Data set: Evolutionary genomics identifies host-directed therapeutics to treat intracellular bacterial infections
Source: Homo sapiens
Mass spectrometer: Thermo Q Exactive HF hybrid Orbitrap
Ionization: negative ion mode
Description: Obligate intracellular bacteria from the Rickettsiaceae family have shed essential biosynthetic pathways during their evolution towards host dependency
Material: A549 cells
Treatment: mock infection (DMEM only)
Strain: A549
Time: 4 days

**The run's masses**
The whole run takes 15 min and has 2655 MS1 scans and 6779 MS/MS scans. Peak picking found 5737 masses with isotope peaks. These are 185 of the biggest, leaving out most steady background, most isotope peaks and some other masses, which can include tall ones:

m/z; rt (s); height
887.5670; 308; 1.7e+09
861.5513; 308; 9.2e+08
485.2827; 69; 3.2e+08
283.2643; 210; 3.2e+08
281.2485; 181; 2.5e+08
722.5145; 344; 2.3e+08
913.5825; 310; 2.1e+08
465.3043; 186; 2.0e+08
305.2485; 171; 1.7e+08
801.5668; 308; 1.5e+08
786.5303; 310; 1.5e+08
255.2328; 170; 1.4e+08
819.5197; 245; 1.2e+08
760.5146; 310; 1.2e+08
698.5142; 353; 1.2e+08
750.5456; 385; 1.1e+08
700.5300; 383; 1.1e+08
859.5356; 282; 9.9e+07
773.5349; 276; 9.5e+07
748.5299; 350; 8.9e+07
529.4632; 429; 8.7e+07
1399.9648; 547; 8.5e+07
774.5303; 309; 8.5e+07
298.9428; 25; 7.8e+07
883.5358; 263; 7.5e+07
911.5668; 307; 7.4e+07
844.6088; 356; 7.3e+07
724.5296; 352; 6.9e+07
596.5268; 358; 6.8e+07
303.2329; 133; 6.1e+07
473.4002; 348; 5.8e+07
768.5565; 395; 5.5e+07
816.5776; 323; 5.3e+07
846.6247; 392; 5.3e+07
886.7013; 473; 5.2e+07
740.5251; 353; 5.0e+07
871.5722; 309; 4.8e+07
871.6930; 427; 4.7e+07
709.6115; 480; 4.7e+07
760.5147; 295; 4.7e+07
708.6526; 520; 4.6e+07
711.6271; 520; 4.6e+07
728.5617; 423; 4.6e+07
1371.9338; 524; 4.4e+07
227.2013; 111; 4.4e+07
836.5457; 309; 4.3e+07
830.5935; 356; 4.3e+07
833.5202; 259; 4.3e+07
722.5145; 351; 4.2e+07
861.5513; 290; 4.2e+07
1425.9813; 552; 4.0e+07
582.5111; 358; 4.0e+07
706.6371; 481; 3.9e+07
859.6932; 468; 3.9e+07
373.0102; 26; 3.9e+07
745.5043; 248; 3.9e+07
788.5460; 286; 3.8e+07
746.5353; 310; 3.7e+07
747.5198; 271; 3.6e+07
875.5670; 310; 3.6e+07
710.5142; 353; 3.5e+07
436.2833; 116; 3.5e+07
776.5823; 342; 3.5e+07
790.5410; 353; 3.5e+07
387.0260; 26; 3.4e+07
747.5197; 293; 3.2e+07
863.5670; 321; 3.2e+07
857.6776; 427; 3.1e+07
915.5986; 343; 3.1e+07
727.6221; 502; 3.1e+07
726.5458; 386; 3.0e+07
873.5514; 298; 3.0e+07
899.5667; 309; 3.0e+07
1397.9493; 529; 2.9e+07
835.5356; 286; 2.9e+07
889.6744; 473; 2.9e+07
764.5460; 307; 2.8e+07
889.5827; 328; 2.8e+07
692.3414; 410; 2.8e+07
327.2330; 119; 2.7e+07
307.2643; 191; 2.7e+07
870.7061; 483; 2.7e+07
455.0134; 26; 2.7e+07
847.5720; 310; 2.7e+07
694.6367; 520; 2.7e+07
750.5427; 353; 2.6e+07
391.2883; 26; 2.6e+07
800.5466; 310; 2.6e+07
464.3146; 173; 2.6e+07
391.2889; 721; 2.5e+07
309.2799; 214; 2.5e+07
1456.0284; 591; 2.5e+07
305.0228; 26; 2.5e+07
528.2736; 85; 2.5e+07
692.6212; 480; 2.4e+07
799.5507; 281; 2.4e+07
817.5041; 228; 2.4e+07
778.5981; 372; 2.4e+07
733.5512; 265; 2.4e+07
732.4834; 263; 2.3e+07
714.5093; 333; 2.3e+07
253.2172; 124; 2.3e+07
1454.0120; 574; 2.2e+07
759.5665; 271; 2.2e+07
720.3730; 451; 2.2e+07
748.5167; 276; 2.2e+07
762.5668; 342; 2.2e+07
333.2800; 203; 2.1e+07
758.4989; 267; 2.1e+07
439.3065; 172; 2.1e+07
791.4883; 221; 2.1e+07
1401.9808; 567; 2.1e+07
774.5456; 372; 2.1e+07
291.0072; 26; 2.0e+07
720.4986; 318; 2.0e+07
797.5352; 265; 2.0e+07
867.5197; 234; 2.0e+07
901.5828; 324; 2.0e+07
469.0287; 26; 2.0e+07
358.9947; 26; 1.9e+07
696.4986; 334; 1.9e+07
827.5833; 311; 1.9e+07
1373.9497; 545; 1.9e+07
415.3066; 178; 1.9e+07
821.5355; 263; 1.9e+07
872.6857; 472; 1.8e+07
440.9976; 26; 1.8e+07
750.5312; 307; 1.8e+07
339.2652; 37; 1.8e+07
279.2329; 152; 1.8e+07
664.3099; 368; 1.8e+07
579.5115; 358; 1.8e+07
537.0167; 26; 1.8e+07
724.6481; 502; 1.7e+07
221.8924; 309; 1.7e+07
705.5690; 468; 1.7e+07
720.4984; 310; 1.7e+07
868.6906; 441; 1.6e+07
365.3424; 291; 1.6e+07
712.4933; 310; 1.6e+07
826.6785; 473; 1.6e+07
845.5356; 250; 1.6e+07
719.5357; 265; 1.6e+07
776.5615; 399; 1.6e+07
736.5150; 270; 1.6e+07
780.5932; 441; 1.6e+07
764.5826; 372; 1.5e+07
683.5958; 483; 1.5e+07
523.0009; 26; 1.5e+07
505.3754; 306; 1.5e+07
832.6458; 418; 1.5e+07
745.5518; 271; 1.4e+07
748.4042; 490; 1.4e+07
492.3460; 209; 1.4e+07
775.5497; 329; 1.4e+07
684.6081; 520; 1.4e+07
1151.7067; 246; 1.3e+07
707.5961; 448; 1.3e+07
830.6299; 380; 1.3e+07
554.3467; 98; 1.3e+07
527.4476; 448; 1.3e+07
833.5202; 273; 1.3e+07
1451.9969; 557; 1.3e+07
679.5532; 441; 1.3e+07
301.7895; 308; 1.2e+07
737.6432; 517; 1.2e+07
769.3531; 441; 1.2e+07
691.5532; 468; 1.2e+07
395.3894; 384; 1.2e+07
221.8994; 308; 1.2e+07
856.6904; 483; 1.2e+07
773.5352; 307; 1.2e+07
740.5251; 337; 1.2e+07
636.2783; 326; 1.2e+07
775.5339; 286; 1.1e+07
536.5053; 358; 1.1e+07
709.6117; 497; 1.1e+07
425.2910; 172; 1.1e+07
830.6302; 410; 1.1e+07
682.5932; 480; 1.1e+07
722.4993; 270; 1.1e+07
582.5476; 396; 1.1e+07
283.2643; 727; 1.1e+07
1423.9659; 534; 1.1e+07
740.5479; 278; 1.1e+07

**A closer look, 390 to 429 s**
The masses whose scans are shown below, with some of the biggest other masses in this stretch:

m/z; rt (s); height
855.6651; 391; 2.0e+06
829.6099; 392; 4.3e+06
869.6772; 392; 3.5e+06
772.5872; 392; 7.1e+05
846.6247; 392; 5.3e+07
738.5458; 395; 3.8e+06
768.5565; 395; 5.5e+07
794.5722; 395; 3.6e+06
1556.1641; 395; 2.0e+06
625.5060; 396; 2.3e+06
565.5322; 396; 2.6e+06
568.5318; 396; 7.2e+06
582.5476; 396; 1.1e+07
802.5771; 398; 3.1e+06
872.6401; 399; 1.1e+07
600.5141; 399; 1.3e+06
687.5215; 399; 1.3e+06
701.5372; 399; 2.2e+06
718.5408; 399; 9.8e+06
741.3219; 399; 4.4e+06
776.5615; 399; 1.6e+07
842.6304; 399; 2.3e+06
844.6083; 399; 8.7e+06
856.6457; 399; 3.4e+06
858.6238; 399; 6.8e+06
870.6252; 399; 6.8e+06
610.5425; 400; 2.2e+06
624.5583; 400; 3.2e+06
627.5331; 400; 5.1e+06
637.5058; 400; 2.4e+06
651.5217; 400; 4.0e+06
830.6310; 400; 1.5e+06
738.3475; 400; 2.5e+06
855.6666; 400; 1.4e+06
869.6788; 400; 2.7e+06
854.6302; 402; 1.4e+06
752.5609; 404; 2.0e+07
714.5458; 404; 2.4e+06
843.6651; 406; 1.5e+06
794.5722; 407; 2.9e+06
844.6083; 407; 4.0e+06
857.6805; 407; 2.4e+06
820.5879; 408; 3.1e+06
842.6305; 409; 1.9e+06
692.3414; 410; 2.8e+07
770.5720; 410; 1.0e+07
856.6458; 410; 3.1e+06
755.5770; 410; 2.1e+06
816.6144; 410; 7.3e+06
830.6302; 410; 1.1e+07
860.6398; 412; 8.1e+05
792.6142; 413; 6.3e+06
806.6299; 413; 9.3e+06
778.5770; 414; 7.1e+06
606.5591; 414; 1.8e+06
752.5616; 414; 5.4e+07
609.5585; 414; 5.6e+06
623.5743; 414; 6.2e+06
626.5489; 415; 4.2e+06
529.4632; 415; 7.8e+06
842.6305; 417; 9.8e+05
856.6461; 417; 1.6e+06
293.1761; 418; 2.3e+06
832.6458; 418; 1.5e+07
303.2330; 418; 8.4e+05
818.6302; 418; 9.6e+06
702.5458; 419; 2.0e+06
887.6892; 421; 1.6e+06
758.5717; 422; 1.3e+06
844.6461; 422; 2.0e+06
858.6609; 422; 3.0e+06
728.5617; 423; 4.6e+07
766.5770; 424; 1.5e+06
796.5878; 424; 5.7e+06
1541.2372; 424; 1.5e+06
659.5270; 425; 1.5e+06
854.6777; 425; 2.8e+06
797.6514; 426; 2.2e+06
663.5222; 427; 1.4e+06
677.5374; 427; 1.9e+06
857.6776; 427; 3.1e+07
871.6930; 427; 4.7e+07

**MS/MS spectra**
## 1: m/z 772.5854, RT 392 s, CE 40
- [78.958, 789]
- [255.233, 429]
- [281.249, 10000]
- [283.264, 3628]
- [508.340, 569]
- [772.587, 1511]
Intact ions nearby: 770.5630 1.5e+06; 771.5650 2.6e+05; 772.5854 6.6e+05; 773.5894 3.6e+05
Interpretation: Ion C43H83NO8P-, likely [M-H]- of C43H84NO8P; structure open. Class: Glycerophospholipids.
Candidates for C43H84NO8P [M-H]-, with the chance of each: PE-NMe2(18:1(11Z)/18:0), CCCCCCC=CCCCCCCCCCC(=O)OCC(COP(=O)(O)OCCN(C)C)OC(=O)CCCCCCCCCCCCCCCCC (0.07); CCCCCCCCC=CCCCCCCCC(=O)OC(COC(=O)CCCCCCCCCCCCCCCCC)COP(=O)([O-])OC[N+](C)(C)C (0.04); none of these (0.89)
Fragment ions: 255.233: C16H31O2-; 281.249: C18H33O2-; 283.264: C18H35O2-; 508.340: C25H51NO7P-; 772.587: C43H83NO8P- (precursor)

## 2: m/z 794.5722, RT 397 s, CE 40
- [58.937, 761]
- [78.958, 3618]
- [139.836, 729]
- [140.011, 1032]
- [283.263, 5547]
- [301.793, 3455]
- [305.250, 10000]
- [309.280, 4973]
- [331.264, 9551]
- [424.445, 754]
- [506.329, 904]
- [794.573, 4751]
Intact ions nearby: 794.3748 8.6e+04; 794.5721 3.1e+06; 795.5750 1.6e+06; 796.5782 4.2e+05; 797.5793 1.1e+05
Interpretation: [M-H]- of PE 40:4, C45H82NO8P (rule-based lipid annotation).
Fragment ions: 140.011: C2H7NO4P-; 283.263: C18H35O2-; 309.280: C20H37O2-; 331.264: C22H35O2-; 794.573: C45H81NO8P- (precursor)

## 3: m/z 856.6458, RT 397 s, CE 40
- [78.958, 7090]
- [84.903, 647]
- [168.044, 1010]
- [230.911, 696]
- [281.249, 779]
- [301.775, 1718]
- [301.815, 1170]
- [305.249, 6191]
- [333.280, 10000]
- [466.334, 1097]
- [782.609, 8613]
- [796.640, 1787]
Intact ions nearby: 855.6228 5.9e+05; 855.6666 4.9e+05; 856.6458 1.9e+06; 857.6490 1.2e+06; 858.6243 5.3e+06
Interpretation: Ion C48H91NO9P-, likely [M+CH3COO]- of C46H88NO7P; structure open. Class: Glycerophospholipids.
Fragment ions: 168.044: C4H11NO4P-; 281.249: C18H33O2-; 305.249: C20H33O2-; 333.280: C22H37O2-; 782.609: C45H85NO7P- (C3H6O2 lost)

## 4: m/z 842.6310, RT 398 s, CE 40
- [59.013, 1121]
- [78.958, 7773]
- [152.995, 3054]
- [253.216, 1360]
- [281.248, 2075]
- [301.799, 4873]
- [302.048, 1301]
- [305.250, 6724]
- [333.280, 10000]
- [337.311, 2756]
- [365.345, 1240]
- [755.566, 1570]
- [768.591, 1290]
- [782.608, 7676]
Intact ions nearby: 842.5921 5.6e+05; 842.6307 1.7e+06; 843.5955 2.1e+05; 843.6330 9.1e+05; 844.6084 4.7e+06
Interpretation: Appears at about the same time as scan 3, and together they fit one molecule, C46H88NO7P, as [M+CH3COO]- there and [M+HCOO]- here. A weak lead: PC O-38:3, C46H88NO7P, [M+HCOO]-.
Fragment ions: 78.958: O3P-; 152.995: C3H6O5P-; 253.216: C16H29O2-; 281.248: C18H33O2-; 333.280: C22H37O2-; 337.311: C22H41O2-; 768.591: C44H83NO7P- (C3H6O2 lost); 782.608: C45H85NO7P- (C2H4O2 lost)

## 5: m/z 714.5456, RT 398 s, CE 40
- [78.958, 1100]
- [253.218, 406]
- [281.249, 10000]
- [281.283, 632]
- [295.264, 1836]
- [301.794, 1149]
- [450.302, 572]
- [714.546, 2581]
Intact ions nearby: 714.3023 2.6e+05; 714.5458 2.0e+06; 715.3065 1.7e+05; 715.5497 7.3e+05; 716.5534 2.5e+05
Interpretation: Ion C40H77NO7P-, likely [M-H]- of C40H78NO7P; structure open. Class: Glycerophospholipids.
Fragment ions: 78.958: O3P-; 281.249: C18H33O2-; 295.264: C19H35O2-; 714.546: C40H77NO7P- (precursor)

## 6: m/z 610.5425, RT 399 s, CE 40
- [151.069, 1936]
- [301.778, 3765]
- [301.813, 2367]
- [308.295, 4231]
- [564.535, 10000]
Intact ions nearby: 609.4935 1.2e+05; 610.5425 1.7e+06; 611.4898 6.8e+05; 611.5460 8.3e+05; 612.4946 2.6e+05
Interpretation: The ion is C37H72NO5-. Class: Sphingolipids.
Fragment ions: 308.295: C20H38NO-; 564.535: C36H70NO3- (CH2O2 lost)

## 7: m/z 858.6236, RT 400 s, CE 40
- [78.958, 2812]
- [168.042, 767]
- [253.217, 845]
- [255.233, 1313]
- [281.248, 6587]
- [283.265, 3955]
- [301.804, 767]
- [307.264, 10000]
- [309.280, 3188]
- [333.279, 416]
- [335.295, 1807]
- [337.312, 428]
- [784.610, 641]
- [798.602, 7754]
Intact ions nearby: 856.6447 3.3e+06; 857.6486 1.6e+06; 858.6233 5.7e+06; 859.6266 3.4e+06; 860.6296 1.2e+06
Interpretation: [M+HCOO]- of PC 38:2, C46H88NO8P (rule-based lipid annotation).
Fragment ions: 168.042: C4H11NO4P-; 253.217: C16H29O2-; 255.233: C16H31O2-; 281.248: C18H33O2-; 283.265: C18H35O2-; 307.264: C20H35O2-; 309.280: C20H37O2-; 333.279: C22H37O2-; 335.295: C22H39O2-; 798.602: C45H85NO8P- (C2H4O2 lost)

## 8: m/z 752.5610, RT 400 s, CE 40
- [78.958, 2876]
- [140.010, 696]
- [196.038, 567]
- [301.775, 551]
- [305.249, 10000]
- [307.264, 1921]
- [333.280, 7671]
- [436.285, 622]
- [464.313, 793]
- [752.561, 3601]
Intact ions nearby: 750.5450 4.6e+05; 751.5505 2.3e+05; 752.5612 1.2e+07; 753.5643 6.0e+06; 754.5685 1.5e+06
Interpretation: Ion C43H79NO7P-, likely [M-H]- of C43H80NO7P; structure open. Class: Glycerophospholipids.
Fragment ions: 196.038: C5H11NO5P-; 305.249: C20H33O2-; 307.264: C20H35O2-; 333.280: C22H37O2-; 464.313: C23H47NO6P-; 752.561: C43H79NO7P- (precursor)

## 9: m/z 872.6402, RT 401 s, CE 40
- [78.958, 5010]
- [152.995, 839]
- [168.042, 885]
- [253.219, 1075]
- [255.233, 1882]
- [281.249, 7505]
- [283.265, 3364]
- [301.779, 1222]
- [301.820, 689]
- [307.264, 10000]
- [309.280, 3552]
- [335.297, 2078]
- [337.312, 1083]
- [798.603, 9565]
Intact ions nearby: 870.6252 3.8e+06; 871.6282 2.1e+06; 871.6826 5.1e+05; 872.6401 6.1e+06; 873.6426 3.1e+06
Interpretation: Appears at about the same time as scan 7, and the two masses fit one molecule, C46H88NO8P, as [M+HCOO]- there and [M+CH3COO]- here. phosphatidylcholine; PC 38:2; C46H88NO8P; [M+CH3COO]-. Only the total of carbons and double bonds is known.
Fragment ions: 152.995: C3H6O5P-; 168.042: C4H11NO4P-; 255.233: C16H31O2-; 281.249: C18H33O2-; 283.265: C18H35O2-; 307.264: C20H35O2-; 309.280: C20H37O2-; 798.603: C45H85NO8P- (C3H6O2 lost)

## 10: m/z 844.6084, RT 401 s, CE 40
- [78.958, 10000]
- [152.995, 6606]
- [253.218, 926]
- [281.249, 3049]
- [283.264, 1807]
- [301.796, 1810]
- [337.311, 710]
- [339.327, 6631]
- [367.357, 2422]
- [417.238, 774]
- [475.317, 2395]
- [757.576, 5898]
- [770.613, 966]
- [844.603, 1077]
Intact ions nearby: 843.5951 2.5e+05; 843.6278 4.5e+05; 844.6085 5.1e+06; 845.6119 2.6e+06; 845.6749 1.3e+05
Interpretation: PS 18:1_22:0, C46H88NO10P, [M-H]-; phosphatidylserine by its class-specific fragments.
Fragment ions: 152.995: C3H6O5P-; 253.218: C16H29O2-; 281.249: C18H33O2-; 283.264: C18H35O2-; 337.311: C22H41O2-; 339.327: C22H43O2-; 367.357: C24H47O2-; 757.576: C43H82O8P- (C3H5NO2 lost); 844.603: C46H87NO10P- (precursor)

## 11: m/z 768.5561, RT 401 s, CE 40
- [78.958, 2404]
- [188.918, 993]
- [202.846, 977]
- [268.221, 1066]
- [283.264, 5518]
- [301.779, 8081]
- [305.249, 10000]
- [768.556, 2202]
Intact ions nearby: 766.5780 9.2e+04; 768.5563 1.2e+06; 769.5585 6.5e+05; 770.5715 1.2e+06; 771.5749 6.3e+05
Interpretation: Ion C43H79NO8P-, likely [M-H]- of C43H80NO8P; structure open. Class: Glycerophospholipids.
Fragment ions: 78.958: O3P-; 283.264: C18H35O2-; 305.249: C20H33O2-; 768.556: C43H79NO8P- (precursor)

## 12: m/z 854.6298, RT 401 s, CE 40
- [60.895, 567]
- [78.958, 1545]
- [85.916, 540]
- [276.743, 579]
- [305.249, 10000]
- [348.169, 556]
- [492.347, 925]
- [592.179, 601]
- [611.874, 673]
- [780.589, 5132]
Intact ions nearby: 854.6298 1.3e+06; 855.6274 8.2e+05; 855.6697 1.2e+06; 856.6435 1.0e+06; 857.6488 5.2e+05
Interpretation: Ion C48H89NO9P-, likely [M+CH3COO]- of C46H86NO7P; structure open. Class: Glycerophospholipids.
Fragment ions: 305.249: C20H33O2-; 492.347: C25H51NO6P-; 780.589: C45H83NO7P- (C3H6O2 lost)

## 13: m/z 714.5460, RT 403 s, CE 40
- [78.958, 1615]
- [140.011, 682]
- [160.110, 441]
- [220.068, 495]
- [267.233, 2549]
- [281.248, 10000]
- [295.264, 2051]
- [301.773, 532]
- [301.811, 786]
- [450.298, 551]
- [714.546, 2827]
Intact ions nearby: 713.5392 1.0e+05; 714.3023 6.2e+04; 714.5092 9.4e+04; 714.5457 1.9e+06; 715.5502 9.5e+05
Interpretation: Ion C40H77NO7P-, likely [M-H]- of C40H78NO7P; structure open. Class: Glycerophospholipids.
Fragment ions: 140.011: C2H7NO4P-; 267.233: C17H31O2-; 281.248: C18H33O2-; 295.264: C19H35O2-; 450.298: C22H45NO6P-; 714.546: C40H77NO7P- (precursor)

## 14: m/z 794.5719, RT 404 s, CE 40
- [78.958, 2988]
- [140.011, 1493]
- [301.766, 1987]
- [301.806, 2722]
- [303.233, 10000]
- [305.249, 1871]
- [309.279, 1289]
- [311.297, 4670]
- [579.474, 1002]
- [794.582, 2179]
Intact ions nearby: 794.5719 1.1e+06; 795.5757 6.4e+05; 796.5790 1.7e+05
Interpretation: PE 20:0_20:4, C45H82NO8P, [M-H]-; phosphatidylethanolamine by its class-specific fragments. Double-bond positions are not determined.
Fragment ions: 140.011: C2H7NO4P-; 303.233: C20H31O2-; 305.249: C20H33O2-; 309.279: C20H37O2-; 579.474: C32H68O6P-

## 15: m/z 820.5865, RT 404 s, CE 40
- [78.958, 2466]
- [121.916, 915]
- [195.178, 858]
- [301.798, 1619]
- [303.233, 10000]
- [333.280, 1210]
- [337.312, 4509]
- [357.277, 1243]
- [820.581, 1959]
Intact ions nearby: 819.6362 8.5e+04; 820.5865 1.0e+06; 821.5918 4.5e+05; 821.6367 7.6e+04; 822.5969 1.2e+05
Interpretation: Ion C47H83NO8P-, likely [M-H]- of C47H84NO8P; structure open. Class: Glycerophospholipids.
Fragment ions: 303.233: C20H31O2-; 333.280: C22H37O2-; 820.581: C47H83NO8P- (precursor)

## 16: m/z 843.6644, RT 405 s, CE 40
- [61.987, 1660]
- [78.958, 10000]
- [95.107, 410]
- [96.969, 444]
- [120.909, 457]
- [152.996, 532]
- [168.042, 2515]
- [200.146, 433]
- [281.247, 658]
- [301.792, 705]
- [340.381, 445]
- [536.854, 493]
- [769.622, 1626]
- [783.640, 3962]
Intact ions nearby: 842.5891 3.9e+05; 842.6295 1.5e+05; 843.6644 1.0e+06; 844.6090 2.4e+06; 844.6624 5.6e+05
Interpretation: Fragments are those of a sphingomyelin. Mass fits SM 41:2;O2, C46H91N2O6P, as [M+HCOO]-. Sum composition; the individual chains are not resolved.
Fragment ions: 96.969: H2O4P-; 152.996: C3H6O5P-; 168.042: C4H11NO4P-; 769.622: C44H86N2O6P- (C3H6O2 lost); 783.640: C45H88N2O6P- (C2H4O2 lost)

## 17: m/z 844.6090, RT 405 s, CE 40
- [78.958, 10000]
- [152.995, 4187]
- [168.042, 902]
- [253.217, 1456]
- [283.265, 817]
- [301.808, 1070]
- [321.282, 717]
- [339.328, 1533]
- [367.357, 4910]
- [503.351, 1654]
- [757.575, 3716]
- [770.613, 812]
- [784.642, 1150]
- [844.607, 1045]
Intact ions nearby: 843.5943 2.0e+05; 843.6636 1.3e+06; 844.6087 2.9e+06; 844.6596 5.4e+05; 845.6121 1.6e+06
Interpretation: [M-H]- of PS 40:1, C46H88NO10P (rule-based lipid annotation).
Fragment ions: 152.995: C3H6O5P-; 168.042: C4H11NO4P-; 253.217: C16H29O2-; 367.357: C24H47O2-; 503.351: C27H52O6P-; 757.575: C43H82O8P- (C3H5NO2 lost); 844.607: C46H87NO10P- (precursor)

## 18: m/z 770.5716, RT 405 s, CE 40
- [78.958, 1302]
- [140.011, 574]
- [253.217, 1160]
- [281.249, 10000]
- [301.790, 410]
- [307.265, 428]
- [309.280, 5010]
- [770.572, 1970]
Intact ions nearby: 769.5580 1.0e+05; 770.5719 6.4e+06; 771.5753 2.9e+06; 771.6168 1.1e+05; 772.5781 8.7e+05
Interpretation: phosphatidylethanolamine; PE 18:1_20:1; C43H82NO8P; [M-H]-.
Fragment ions: 140.011: C2H7NO4P-; 253.217: C16H29O2-; 281.249: C18H33O2-; 307.265: C20H35O2-; 309.280: C20H37O2-; 770.572: C43H81NO8P- (precursor)

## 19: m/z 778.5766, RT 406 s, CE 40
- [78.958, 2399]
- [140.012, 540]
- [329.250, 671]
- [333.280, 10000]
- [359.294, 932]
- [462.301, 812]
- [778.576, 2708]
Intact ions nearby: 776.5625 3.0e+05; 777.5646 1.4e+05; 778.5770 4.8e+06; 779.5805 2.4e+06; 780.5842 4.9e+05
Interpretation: Ion C45H81NO7P-, likely [M-H]- of C45H82NO7P; structure open. Class: Glycerophospholipids.
Fragment ions: 140.012: C2H7NO4P-; 333.280: C22H37O2-; 359.294: C24H39O2-; 778.576: C45H81NO7P- (precursor)

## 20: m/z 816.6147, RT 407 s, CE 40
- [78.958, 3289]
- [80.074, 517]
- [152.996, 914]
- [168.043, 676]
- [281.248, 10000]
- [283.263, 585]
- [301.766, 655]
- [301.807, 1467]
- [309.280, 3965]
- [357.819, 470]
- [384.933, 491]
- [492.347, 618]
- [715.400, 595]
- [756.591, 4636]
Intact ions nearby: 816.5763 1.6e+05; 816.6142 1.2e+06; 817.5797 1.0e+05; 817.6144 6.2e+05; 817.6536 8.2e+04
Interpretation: Ion C45H87NO9P-, likely [M+HCOO]- of C44H86NO7P; structure open. Class: Glycerophospholipids.
Fragment ions: 152.996: C3H6O5P-; 168.043: C4H11NO4P-; 281.248: C18H33O2-; 309.280: C20H37O2-; 756.591: C43H83NO7P- (C2H4O2 lost)

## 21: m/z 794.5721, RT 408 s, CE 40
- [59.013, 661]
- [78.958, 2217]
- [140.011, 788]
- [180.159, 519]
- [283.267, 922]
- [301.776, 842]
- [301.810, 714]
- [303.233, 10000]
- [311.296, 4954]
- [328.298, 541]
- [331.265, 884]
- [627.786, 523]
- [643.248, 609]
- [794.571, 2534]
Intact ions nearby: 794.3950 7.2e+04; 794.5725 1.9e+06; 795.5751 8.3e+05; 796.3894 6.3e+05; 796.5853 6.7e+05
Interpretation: phosphatidylethanolamine; PE 20:0_20:4; C45H82NO8P; [M-H]-.
Fragment ions: 78.958: O3P-; 140.011: C2H7NO4P-; 303.233: C20H31O2-; 311.296: C20H39O2-; 794.571: C45H81NO8P- (precursor)

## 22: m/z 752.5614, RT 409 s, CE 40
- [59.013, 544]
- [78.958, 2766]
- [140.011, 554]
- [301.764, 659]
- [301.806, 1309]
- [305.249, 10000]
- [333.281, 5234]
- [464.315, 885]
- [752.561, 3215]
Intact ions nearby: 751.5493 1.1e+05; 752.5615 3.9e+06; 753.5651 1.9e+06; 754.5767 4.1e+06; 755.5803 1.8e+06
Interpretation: Ion C43H79NO7P-, likely [M-H]- of C43H80NO7P; structure open. Class: Glycerophospholipids.
Fragment ions: 305.249: C20H33O2-; 333.281: C22H37O2-; 464.315: C23H47NO6P-; 752.561: C43H79NO7P- (precursor)

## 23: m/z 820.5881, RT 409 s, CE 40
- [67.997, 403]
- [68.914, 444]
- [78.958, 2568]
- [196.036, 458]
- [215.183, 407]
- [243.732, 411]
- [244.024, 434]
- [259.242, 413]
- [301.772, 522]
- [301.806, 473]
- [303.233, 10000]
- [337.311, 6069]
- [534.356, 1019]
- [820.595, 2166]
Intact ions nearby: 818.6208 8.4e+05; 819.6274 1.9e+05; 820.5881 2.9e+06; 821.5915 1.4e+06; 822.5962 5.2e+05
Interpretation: Ion C47H83NO8P-, likely [M-H]- of C47H84NO8P; structure open. Class: Glycerophospholipids.
Fragment ions: 78.958: O3P-; 303.233: C20H31O2-; 337.311: C22H41O2-; 534.356: C27H53NO7P-; 820.595: C47H83NO8P- (precursor)

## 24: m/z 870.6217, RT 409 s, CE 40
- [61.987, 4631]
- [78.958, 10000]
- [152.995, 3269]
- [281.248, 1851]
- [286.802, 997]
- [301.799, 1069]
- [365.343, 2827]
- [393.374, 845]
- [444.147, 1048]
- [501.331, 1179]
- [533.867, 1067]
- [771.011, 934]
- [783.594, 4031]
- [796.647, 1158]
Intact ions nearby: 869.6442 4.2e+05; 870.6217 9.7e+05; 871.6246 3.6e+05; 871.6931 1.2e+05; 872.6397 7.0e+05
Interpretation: The fragments point to phosphatidylserine: PS 18:1_24:1, C48H90NO10P, [M-H]-.
Fragment ions: 152.995: C3H6O5P-; 281.248: C18H33O2-; 365.343: C24H45O2-; 393.374: C26H49O2-

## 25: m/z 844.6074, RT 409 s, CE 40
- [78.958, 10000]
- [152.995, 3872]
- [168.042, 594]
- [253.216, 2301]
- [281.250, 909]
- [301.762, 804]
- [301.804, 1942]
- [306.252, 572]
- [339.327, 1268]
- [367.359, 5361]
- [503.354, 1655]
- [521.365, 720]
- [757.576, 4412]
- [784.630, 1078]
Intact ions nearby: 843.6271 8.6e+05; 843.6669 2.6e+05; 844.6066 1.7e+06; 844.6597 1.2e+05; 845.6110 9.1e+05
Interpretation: Level 3: PS 40:1 | C46H88NO10P | [M-H]-. Only the total of carbons and double bonds is known.
Fragment ions: 152.995: C3H6O5P-; 168.042: C4H11NO4P-; 253.216: C16H29O2-; 339.327: C22H43O2-; 367.359: C24H47O2-; 757.576: C43H82O8P- (C3H5NO2 lost)

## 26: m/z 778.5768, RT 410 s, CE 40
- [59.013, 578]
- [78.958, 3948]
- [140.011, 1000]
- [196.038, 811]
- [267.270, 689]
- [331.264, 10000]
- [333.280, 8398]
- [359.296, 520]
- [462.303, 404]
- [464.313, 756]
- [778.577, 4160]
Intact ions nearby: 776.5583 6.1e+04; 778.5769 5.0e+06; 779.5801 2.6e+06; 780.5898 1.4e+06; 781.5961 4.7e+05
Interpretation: Ion C45H81NO7P-, likely [M-H]- of C45H82NO7P; structure open. Class: Glycerophospholipids.
Fragment ions: 140.011: C2H7NO4P-; 196.038: C5H11NO5P-; 331.264: C22H35O2-; 333.280: C22H37O2-; 464.313: C23H47NO6P-; 778.577: C45H81NO7P- (precursor)

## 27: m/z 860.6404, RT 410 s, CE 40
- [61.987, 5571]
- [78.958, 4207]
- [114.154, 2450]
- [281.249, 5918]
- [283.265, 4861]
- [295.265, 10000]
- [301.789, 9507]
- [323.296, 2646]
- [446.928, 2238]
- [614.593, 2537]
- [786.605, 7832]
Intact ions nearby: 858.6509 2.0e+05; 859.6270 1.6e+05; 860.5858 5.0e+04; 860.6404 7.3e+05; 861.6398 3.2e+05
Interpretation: phosphatidylcholine; PC 18:0_19:1; C45H88NO8P; [M+CH3COO]-. Double-bond positions are not determined.
Fragment ions: 78.958: O3P-; 281.249: C18H33O2-; 283.265: C18H35O2-; 295.265: C19H35O2-; 323.296: C21H39O2-

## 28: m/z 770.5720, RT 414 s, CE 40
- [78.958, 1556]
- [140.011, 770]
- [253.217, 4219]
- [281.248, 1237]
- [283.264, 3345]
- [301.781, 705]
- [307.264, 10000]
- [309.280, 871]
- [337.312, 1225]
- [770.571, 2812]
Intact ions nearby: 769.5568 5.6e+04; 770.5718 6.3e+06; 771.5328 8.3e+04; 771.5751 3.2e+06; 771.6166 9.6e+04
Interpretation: PE 38:2, C43H82NO8P, [M-H]-; phosphatidylethanolamine by its class-specific fragments. Sum composition; the individual chains are not resolved.
Fragment ions: 140.011: C2H7NO4P-; 253.217: C16H29O2-; 281.248: C18H33O2-; 283.264: C18H35O2-; 307.264: C20H35O2-; 309.280: C20H37O2-; 337.312: C22H41O2-; 770.571: C43H81NO8P- (precursor)

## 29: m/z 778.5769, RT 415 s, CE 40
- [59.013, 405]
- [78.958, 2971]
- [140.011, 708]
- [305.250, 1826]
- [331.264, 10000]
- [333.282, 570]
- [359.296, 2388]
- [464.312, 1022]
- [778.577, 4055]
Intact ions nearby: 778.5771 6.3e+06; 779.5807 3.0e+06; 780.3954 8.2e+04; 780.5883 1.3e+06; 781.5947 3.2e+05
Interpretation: Ion C45H81NO7P-, likely [M-H]- of C45H82NO7P; structure open. Class: Glycerophospholipids.
Fragment ions: 59.013: C2H3O2-; 140.011: C2H7NO4P-; 331.264: C22H35O2-; 359.296: C24H39O2-; 778.577: C45H81NO7P- (precursor)

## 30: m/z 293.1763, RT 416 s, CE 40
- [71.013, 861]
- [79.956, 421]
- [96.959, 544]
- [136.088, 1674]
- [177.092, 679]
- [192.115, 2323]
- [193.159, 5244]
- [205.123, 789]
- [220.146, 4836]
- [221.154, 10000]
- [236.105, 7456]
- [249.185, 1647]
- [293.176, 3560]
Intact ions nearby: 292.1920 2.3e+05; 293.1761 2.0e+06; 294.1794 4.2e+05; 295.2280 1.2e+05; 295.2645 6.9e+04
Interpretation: Formula only (level 4): ion C17H25O4-; adduct uncertain.
Fragment ions: 177.092: C11H13O2-; 192.115: C12H16O2-•; 193.159: C13H21O-; 205.123: C13H17O2- (C4H8O2 lost); 220.146: C14H20O2-•; 221.154: C14H21O2- (C3H4O2 lost); 236.105: C13H16O4-•; 249.185: C16H25O2- (CO2 lost); 293.176: C17H25O4- (precursor)

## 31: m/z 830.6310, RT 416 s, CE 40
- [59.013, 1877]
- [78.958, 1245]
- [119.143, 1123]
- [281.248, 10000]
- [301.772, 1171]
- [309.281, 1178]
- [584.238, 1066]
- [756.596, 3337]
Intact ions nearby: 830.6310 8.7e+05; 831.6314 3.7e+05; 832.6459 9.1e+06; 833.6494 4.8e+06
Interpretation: Appears at about the same time as scan 20, and the two masses fit one molecule, C44H86NO7P, as [M+HCOO]- there and [M+CH3COO]- here. The ion is then C46H89NO9P-.
Fragment ions: 78.958: O3P-; 281.248: C18H33O2-

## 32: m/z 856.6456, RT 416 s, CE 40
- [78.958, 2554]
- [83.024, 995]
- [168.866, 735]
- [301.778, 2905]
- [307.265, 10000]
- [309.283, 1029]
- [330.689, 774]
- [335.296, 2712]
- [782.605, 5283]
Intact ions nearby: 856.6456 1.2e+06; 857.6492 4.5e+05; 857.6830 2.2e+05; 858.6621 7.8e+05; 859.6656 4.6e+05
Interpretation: Probably PC O-38:3, C46H88NO7P, as [M+CH3COO]-.
Fragment ions: 78.958: O3P-; 307.265: C20H35O2-; 335.296: C22H39O2-; 782.605: C45H85NO7P- (C3H6O2 lost)

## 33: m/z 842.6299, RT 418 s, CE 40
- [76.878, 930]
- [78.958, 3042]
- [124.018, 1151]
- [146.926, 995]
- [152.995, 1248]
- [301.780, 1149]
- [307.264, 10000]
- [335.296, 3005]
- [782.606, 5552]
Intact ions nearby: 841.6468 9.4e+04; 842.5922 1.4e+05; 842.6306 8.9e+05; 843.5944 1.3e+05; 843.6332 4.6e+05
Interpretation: Elutes with scan 32, and together they fit one molecule, C46H88NO7P, as [M+CH3COO]- there and [M+HCOO]- here. The ion is then C47H89NO9P-.
Fragment ions: 78.958: O3P-; 152.995: C3H6O5P-; 307.264: C20H35O2-; 335.296: C22H39O2-; 782.606: C45H85NO7P- (C2H4O2 lost)

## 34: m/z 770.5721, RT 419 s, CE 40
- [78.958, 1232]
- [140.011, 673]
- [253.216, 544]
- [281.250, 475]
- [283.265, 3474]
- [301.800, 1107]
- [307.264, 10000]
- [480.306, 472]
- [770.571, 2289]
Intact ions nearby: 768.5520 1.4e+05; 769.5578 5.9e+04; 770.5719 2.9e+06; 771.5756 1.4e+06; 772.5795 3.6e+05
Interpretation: PE 18:0_20:2, C43H82NO8P, [M-H]-; phosphatidylethanolamine by its class-specific fragments. Double-bond positions are not determined.
Fragment ions: 253.216: C16H29O2-; 283.265: C18H35O2-; 307.264: C20H35O2-; 770.571: C43H81NO8P- (precursor)

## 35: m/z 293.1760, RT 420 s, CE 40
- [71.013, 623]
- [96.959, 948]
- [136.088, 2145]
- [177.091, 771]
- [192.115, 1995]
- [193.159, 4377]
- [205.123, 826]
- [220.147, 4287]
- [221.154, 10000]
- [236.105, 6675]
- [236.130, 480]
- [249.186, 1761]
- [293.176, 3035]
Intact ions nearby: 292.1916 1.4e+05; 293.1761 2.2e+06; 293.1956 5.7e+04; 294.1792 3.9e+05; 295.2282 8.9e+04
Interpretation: Formula only (level 4): ion C17H25O4-; adduct uncertain.
Fragment ions: 136.088: C9H12O-•; 177.091: C11H13O2-; 192.115: C12H16O2-•; 193.159: C13H21O-; 205.123: C13H17O2- (C4H8O2 lost); 220.147: C14H20O2-•; 221.154: C14H21O2- (C3H4O2 lost); 236.105: C13H16O4-•; 249.186: C16H25O2- (CO2 lost); 293.176: C17H25O4- (precursor)

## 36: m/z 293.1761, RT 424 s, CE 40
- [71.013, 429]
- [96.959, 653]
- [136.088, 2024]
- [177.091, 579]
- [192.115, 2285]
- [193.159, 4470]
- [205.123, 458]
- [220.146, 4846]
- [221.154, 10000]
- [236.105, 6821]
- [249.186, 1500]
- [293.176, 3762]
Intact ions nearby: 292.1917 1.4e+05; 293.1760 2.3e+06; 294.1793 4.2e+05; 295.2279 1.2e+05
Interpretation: Level 4: C17H25O4-.
Fragment ions: 177.091: C11H13O2-; 192.115: C12H16O2-•; 193.159: C13H21O-; 205.123: C13H17O2- (C4H8O2 lost); 220.146: C14H20O2-•; 221.154: C14H21O2- (C3H4O2 lost); 236.105: C13H16O4-•; 249.186: C16H25O2- (CO2 lost); 293.176: C17H25O4- (precursor)

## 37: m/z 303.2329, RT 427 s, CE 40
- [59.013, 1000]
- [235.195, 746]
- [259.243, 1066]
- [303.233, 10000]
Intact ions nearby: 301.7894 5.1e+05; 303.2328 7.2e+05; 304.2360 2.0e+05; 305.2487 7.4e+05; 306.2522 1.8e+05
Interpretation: The ion is C20H31O2-. This scan alone may not settle the call.

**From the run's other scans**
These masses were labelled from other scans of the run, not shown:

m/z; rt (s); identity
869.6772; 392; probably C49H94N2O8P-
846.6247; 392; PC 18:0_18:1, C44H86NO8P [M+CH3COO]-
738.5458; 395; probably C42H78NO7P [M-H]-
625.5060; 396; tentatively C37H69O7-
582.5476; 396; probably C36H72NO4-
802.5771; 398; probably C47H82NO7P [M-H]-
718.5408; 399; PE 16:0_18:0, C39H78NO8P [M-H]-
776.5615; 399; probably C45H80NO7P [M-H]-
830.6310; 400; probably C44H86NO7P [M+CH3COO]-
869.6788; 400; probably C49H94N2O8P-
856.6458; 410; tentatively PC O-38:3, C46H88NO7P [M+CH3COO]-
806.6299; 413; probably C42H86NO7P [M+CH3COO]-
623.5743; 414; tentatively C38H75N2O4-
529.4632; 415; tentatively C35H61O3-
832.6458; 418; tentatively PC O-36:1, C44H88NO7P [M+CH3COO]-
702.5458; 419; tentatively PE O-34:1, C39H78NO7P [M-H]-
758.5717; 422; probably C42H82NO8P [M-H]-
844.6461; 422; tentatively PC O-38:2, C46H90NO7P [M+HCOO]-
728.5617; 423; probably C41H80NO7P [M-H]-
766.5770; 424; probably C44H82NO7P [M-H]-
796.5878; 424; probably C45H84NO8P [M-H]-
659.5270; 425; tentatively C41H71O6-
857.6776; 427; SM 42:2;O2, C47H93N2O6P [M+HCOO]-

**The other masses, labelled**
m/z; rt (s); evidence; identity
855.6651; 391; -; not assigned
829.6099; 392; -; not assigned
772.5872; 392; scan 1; probably C43H84NO8P [M-H]-
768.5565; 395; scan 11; probably C43H80NO8P [M-H]-
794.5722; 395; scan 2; PE 40:4, C45H82NO8P [M-H]-
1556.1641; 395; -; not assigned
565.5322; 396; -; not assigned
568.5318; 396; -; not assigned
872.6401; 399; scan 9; PC 38:2, C46H88NO8P [M+CH3COO]-
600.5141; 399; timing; probably [M+Cl]- of the molecule that gives 610.5425 (C36H71NO3)
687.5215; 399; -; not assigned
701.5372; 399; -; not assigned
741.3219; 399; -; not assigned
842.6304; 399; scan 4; tentatively PC O-38:3, C46H88NO7P [M+HCOO]-
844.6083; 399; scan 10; PS 18:1_22:0, C46H88NO10P [M-H]-
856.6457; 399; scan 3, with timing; probably [M+CH3COO]- of the molecule that gives 842.6304 (tentatively PC O-38:3)
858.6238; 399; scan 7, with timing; probably [M+HCOO]- of the molecule that gives 872.6401 (PC 38:2)
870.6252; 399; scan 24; PS 18:1_24:1, C48H90NO10P [M-H]-
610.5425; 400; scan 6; C37H72NO5-, which with 624.5583, 600.5141 and 627.5331 fits [M+HCOO]- of C36H71NO3
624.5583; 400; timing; probably [M+CH3COO]- of the molecule that gives 610.5425 (C36H71NO3)
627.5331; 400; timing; probably [M+NO3]- of the molecule that gives 610.5425 (C36H71NO3)
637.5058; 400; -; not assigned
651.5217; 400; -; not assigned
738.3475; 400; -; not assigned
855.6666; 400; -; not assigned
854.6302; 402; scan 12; probably C46H86NO7P [M+CH3COO]-
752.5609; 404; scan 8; probably C43H80NO7P [M-H]-
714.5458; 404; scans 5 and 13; probably C40H78NO7P [M-H]-
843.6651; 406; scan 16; SM 41:2;O2, C46H91N2O6P [M+HCOO]-
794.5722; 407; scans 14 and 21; PE 20:0_20:4, C45H82NO8P [M-H]-
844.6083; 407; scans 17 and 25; PS 40:1, C46H88NO10P [M-H]-
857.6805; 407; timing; probably [M+CH3COO]- of the molecule that gives 843.6651 (SM 41:2;O2)
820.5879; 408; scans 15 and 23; probably C47H84NO8P [M-H]-
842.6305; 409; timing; probably [M+HCOO]- of the molecule that gives 856.6458 (tentatively PC O-38:3)
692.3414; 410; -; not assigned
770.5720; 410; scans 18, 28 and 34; PE 18:1_20:1, C43H82NO8P [M-H]-
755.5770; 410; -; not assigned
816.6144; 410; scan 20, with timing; probably [M+HCOO]- of the molecule that gives 830.6302 (C44H86NO7P)
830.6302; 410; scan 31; probably C44H86NO7P [M+CH3COO]-
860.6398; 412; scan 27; PC 18:0_19:1, C45H88NO8P [M+CH3COO]-
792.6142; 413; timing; probably [M+HCOO]- of the molecule that gives 806.6299 (C42H86NO7P)
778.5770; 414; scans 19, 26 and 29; probably C45H82NO7P [M-H]-
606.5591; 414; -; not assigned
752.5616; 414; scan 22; probably C43H80NO7P [M-H]-
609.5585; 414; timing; probably [M+HCOO]- of the molecule that gives 623.5743 (tentatively C36H72N2O2)
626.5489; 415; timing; probably [M+NO3]- of the molecule that gives 623.5743 (tentatively C36H72N2O2)
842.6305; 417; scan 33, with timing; probably [M+HCOO]- of the molecule that gives 856.6461 (likely PC O-38:3)
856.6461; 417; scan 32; likely PC O-38:3, C46H88NO7P [M+CH3COO]-
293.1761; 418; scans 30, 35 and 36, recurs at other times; C17H25O4- (perhaps background, or a peak's tail)
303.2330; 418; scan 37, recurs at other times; probably C20H31O2- (perhaps background, or a peak's tail)
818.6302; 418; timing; probably [M+HCOO]- of the molecule that gives 832.6458 (tentatively PC O-36:1)
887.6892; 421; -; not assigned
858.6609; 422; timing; probably [M+CH3COO]- of the molecule that gives 844.6461 (tentatively PC O-38:2)
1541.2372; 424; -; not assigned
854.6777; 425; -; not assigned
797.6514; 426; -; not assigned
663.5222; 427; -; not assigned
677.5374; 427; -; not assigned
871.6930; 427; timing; probably [M+CH3COO]- of the molecule that gives 857.6776 (SM 42:2;O2)

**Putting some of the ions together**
- At 399 s, 2 masses probably come from one molecule, PC 38:2 (C46H88NO8P): 872.6401 [M+CH3COO]- and 858.6238 [M+HCOO]-.
- At 399 s, 2 masses probably come from one molecule, tentatively PC O-38:3 (C46H88NO7P): 842.6304 [M+HCOO]- and 856.6457 [M+CH3COO]-.
- At 400 s, 4 masses probably come from one molecule, C36H71NO3: 610.5425 [M+HCOO]-, 624.5583 [M+CH3COO]-, 600.5141 [M+Cl]- and 627.5331 [M+NO3]-.
- At 406 s, 2 masses probably come from one molecule, SM 41:2;O2 (C46H91N2O6P): 843.6651 [M+HCOO]- and 857.6805 [M+CH3COO]-.
- At 410 s, 2 masses probably come from one molecule, tentatively PC O-38:3 (C46H88NO7P): 856.6458 [M+CH3COO]- and 842.6305 [M+HCOO]-.
- At 410 s, 2 masses probably come from one molecule, C44H86NO7P: 830.6302 [M+CH3COO]- and 816.6144 [M+HCOO]-.
- At 413 s, 2 masses probably come from one molecule, C42H86NO7P: 806.6299 [M+CH3COO]- and 792.6142 [M+HCOO]-.
- At 414 s, 3 masses probably come from one molecule, C36H72N2O2: 623.5743 [M+CH3COO]-, 609.5585 [M+HCOO]- and 626.5489 [M+NO3]-.
- At 417 s, 2 masses probably come from one molecule, likely PC O-38:3 (C46H88NO7P): 856.6461 [M+CH3COO]- and 842.6305 [M+HCOO]-.
- At 418 s, 2 masses probably come from one molecule, tentatively PC O-36:1 (C44H88NO7P): 832.6458 [M+CH3COO]- and 818.6302 [M+HCOO]-.
- At 422 s, 2 masses probably come from one molecule, tentatively PC O-38:2 (C46H90NO7P): 844.6461 [M+HCOO]- and 858.6609 [M+CH3COO]-.
- At 427 s, 2 masses probably come from one molecule, SM 42:2;O2 (C47H93N2O6P): 857.6776 [M+HCOO]- and 871.6930 [M+CH3COO]-.